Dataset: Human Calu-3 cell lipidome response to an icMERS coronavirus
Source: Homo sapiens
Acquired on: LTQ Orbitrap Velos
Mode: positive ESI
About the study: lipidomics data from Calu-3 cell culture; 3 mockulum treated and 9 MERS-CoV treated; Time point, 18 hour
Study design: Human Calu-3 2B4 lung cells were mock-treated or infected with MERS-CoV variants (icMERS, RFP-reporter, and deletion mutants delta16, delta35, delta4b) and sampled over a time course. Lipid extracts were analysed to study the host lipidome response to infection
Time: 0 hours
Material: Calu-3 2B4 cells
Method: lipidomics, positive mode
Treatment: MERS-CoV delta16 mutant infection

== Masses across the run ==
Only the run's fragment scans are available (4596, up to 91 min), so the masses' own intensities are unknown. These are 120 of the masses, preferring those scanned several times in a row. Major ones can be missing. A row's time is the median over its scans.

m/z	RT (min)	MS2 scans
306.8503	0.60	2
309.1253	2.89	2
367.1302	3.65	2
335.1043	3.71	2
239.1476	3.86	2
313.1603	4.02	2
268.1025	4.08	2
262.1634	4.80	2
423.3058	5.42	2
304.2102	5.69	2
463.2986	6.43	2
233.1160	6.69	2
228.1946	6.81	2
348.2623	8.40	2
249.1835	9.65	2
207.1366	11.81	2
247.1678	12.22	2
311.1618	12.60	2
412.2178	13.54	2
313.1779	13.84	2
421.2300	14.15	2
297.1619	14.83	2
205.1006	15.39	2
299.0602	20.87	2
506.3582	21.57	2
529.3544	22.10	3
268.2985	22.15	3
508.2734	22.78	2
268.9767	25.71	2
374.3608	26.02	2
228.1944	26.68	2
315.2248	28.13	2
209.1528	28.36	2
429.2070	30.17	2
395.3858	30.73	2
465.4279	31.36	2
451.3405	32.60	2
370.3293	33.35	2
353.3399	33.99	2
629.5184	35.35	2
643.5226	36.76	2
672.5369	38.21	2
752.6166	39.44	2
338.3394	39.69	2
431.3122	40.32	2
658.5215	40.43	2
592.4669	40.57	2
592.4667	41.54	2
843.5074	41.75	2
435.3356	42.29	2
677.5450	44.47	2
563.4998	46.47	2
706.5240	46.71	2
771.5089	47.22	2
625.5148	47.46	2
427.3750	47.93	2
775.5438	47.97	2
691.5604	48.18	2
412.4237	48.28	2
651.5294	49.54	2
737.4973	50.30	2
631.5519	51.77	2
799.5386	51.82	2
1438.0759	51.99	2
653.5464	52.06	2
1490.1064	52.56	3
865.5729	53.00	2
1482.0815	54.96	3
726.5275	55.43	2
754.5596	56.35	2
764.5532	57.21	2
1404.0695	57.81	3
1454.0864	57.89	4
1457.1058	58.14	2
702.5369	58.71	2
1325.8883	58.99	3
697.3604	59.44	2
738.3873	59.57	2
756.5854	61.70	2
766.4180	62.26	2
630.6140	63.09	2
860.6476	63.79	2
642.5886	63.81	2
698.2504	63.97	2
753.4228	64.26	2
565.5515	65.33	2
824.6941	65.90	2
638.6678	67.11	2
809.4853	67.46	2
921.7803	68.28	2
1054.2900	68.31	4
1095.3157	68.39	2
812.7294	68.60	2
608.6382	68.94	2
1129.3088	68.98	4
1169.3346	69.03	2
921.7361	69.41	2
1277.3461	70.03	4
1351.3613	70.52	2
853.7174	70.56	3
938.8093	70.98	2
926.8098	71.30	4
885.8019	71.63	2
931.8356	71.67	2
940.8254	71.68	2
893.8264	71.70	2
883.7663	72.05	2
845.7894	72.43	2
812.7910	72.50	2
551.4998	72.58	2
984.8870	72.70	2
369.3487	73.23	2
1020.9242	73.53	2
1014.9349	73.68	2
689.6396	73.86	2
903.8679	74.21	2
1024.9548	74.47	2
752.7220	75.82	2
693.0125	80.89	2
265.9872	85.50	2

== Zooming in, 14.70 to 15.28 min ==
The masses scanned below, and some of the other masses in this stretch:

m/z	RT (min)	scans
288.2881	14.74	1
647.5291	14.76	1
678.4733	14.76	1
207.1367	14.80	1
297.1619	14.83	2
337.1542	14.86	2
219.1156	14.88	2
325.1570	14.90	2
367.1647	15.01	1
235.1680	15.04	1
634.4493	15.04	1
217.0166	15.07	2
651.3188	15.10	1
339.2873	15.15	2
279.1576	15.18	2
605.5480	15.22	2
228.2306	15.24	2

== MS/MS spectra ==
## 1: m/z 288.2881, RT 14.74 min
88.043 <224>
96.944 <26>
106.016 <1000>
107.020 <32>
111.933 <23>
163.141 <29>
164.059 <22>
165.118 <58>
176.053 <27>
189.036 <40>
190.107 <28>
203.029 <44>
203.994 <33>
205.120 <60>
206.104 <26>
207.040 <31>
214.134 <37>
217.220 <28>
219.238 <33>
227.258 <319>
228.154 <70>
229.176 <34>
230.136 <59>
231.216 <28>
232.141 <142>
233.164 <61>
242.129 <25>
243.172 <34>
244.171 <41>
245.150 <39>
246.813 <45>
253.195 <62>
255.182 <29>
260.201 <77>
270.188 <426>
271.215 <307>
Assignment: Tentative composition C17H38NO2+. Much of the strong signal is not assigned to this ion.

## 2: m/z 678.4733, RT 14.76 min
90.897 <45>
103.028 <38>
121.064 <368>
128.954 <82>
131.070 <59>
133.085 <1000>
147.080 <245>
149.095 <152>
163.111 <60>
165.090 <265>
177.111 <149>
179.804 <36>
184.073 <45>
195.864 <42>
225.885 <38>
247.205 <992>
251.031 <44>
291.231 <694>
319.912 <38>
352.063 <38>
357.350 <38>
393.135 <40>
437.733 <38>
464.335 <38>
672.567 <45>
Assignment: [M+NH4]+ of C35H64O11; a weak lead is CCCCCCCCCc1ccc(OCCOCCOCCOCCOCCOCCOCCOCCOCCOCCO)cc1 or something close to it. Estimated probability 0.52.
Chance of each structure for C35H64O11 [M+NH4]+: CCCCCCCCCc1ccc(OCCOCCOCCOCCOCCOCCOCCOCCOCCOCCO)cc1 0.34 | CC(C)CC(C)CC(C)c1ccc(OCCOCCOCCOCCOCCOCCOCCOCCOCCOCCO)cc1 0.06 | CCC(C)CCC(CC)c1ccc(OCCOCCOCCOCCOCCOCCOCCOCCOCCOCCO)cc1 0.06 | CCCCCCC(C)(C)c1ccc(OCCOCCOCCOCCOCCOCCOCCOCCOCCOCCO)cc1 0.04 | CC(C)CCCCCCc1ccc(OCCOCCOCCOCCOCCOCCOCCOCCOCCOCCO)cc1 0.03 | other 0.47
Annotated peaks: 121.064 C8H9O+ | 131.070 C6H11O3+ | 133.085 C6H13O3+ | 147.080 C10H11O+ | 149.095 C10H13O+ | 163.111 C11H15O+ | 165.090 C10H13O2+ | 177.111 C8H17O4+ | 247.205 C17H27O+ | 291.231 C19H31O2+

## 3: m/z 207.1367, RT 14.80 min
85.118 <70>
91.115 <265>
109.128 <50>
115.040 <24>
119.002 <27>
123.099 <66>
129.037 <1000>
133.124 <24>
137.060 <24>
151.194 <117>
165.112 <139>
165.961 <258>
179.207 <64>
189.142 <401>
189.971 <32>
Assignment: Composition C13H19O2+; not identified further. This scan alone may not settle the call. Much of the strong signal is not assigned to this ion.

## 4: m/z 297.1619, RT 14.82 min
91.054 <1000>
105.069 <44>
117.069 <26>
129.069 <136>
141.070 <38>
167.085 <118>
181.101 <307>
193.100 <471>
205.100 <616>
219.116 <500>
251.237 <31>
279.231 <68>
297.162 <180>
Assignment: Composition C23H21+; not identified further. Estimated probability 0.94.
Annotated peaks: 91.054 C7H7+ | 105.069 C8H9+ | 129.069 C10H9+ | 167.085 C13H11+ | 181.101 C14H13+ | 193.100 C15H13+ | 205.100 C16H13+ | 219.116 C17H15+ | 297.162 precursor

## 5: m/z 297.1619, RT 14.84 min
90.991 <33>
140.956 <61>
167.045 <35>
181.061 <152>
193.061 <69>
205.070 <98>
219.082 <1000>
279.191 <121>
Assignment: Composition C23H21+; not identified further. This scan alone may not settle the call. Much of the strong signal is not assigned to this ion.

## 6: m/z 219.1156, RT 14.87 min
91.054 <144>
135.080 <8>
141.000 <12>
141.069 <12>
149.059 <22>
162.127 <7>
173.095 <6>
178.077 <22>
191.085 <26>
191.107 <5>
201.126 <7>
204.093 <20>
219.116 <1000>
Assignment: Tentative composition C17H15+. Estimated probability 0.51.
Chance of each structure for C17H16O [M+H-H2O]+: OCC12CCC(c3ccccc31)c1ccccc12 0.16 | 2-benzhydrylidenecyclobutan-1-ol, OC1CCC1=C(c1ccccc1)c1ccccc1 0.04 | OCC1CC2c3ccccc3C1c1ccccc12 0.03 | other 0.77
Annotated peaks: 91.054 C7H7+ | 141.069 C11H9+ | 178.077 C14H10+• | 191.085 C15H11+ | 204.093 C16H12+• | 219.116 precursor

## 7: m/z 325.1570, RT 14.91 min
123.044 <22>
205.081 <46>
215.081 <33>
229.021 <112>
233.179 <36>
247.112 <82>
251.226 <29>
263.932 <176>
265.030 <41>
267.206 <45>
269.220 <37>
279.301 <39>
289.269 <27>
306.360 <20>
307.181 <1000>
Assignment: Tentative composition C24H21O+. This scan alone may not settle the call. Much of the strong signal is not assigned to this ion.

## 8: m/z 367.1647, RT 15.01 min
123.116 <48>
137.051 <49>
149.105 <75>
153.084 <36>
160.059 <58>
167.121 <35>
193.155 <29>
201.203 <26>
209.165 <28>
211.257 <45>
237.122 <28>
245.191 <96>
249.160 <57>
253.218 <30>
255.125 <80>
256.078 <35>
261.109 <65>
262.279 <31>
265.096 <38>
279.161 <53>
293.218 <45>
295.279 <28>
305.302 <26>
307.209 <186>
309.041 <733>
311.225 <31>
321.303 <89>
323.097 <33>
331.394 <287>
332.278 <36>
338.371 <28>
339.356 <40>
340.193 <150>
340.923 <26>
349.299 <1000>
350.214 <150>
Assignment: Tentative composition C22H19N6+. This scan alone may not settle the call. Much of the strong signal is not assigned to this ion.

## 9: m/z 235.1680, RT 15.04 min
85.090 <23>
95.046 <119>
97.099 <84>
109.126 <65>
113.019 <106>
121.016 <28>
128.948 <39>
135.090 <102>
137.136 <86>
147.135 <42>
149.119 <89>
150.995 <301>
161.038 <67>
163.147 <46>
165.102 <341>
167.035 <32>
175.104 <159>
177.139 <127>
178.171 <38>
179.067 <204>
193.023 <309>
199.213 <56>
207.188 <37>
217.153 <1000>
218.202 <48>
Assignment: Composition C15H23O2+; not identified further. This scan alone may not settle the call. Much of the strong signal is not assigned to this ion.

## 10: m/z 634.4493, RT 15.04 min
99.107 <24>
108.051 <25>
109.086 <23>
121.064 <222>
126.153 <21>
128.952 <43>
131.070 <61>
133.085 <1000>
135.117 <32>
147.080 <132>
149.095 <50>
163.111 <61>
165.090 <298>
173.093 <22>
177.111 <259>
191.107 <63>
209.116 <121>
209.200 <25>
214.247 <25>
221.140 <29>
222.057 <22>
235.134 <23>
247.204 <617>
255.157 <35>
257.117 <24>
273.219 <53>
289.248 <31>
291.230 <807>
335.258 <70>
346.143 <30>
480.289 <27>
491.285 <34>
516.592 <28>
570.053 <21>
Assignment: [M+NH4]+ of C33H60O10; best candidate, uncertain: Nonoxynol-9, CCCCCCCCCc1ccc(OCCOCCOCCOCCOCCOCCOCCOCCOCCO)cc1. Estimated probability 0.66.
Chance of each structure for C33H60O10 [M+NH4]+: Nonoxynol-9, CCCCCCCCCc1ccc(OCCOCCOCCOCCOCCOCCOCCOCCOCCO)cc1 0.66 | CCC(C)CC(C)(CC)c1ccc(OCCOCCOCCOCCOCCOCCOCCOCCOCCO)cc1 0.06 | CCC(C)CCC(CC)c1ccc(OCCOCCOCCOCCOCCOCCOCCOCCOCCO)cc1 0.05 | CCCCCCC(C)(C)c1ccc(OCCOCCOCCOCCOCCOCCOCCOCCOCCO)cc1 0.04 | other 0.19
Annotated peaks: 121.064 C8H9O+ | 131.070 C6H11O3+ | 133.085 C6H13O3+ | 147.080 C10H11O+ | 149.095 C10H13O+ | 163.111 C11H15O+ | 165.090 C10H13O2+ | 177.111 C8H17O4+ | 191.107 C12H15O2+ | 209.116 C12H17O3+ | 247.204 C17H27O+ | 291.230 C19H31O2+ | 335.258 C21H35O3+

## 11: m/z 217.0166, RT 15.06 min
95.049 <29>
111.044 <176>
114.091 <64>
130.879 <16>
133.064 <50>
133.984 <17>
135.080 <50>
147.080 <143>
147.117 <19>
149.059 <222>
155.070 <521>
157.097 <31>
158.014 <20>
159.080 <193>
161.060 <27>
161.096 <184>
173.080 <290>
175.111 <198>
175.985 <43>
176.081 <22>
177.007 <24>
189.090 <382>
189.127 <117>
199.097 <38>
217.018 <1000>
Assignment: Small ions: 111.044 C6H7O2+.

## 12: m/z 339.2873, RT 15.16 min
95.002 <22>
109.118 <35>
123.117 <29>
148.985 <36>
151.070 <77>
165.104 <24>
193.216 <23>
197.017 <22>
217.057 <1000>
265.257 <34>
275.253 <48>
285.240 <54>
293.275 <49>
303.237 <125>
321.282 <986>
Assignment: Tentative composition C21H39O3+. Much of the strong signal is not assigned to this ion.

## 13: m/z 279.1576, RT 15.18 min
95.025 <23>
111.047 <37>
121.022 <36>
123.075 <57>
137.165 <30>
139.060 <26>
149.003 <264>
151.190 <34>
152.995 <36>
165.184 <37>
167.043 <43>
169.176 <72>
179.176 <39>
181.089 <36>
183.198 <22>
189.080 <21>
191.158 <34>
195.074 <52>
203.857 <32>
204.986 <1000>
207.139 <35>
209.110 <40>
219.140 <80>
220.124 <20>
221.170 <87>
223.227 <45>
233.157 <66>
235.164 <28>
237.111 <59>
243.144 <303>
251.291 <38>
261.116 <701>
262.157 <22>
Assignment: Composition C16H23O4+; not identified further. This scan alone may not settle the call. Much of the strong signal is not assigned to this ion.

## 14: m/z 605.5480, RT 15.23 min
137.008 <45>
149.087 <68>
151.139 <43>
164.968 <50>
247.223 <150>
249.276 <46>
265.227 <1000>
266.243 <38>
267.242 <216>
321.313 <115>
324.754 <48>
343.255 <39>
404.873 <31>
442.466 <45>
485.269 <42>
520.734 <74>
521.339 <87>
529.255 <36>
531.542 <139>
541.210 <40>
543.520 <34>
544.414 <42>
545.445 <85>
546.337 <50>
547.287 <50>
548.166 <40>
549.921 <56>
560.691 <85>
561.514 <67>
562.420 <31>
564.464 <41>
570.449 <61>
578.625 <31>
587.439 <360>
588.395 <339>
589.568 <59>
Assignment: Composition C39H73O4+; not identified further. This scan alone may not settle the call.

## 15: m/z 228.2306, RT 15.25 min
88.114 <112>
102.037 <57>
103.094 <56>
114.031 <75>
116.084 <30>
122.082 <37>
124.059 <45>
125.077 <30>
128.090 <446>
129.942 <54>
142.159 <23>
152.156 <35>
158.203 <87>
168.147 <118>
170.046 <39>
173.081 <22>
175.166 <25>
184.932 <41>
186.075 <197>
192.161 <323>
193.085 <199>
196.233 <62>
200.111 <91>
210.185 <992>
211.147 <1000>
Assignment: Composition C14H30NO+; not identified further. This scan alone may not settle the call. Much of the strong signal is not assigned to this ion.

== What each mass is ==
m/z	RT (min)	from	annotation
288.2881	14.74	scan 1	tentatively C17H38NO2+ (the spectrum may be mixed)
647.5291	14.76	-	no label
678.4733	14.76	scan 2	tentatively CCCCCCCCCc1ccc(OCCOCCOCCOCCOCCOCCOCCOCCOCCOCCO)cc1 or an isomer, C35H64O11 [M+NH4]+, usually a lab contaminant
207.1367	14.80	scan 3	probably C13H19O2+ (the spectrum may be mixed)
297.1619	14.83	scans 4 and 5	C23H21+
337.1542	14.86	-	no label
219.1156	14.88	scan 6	tentatively C17H15+
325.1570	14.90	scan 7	tentatively C24H21O+ (the spectrum may be mixed)
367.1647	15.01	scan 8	tentatively C22H19N6+ (the spectrum may be mixed)
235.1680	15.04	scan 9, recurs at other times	probably C15H23O2+ (the spectrum may be mixed) (perhaps background, or a peak's tail)
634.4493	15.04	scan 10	tentatively Nonoxynol-9, C33H60O10 [M+NH4]+, usually a lab contaminant
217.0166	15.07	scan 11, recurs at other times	no label (perhaps background, or a peak's tail)
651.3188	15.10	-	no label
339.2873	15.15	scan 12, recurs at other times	tentatively C21H39O3+ (the spectrum may be mixed) (perhaps background, or a peak's tail)
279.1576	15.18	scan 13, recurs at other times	probably C16H23O4+ (the spectrum may be mixed) (perhaps background, or a peak's tail)
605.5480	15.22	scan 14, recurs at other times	probably C39H73O4+ (perhaps background, or a peak's tail)
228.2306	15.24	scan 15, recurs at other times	probably C14H30NO+ (the spectrum may be mixed) (perhaps background, or a peak's tail)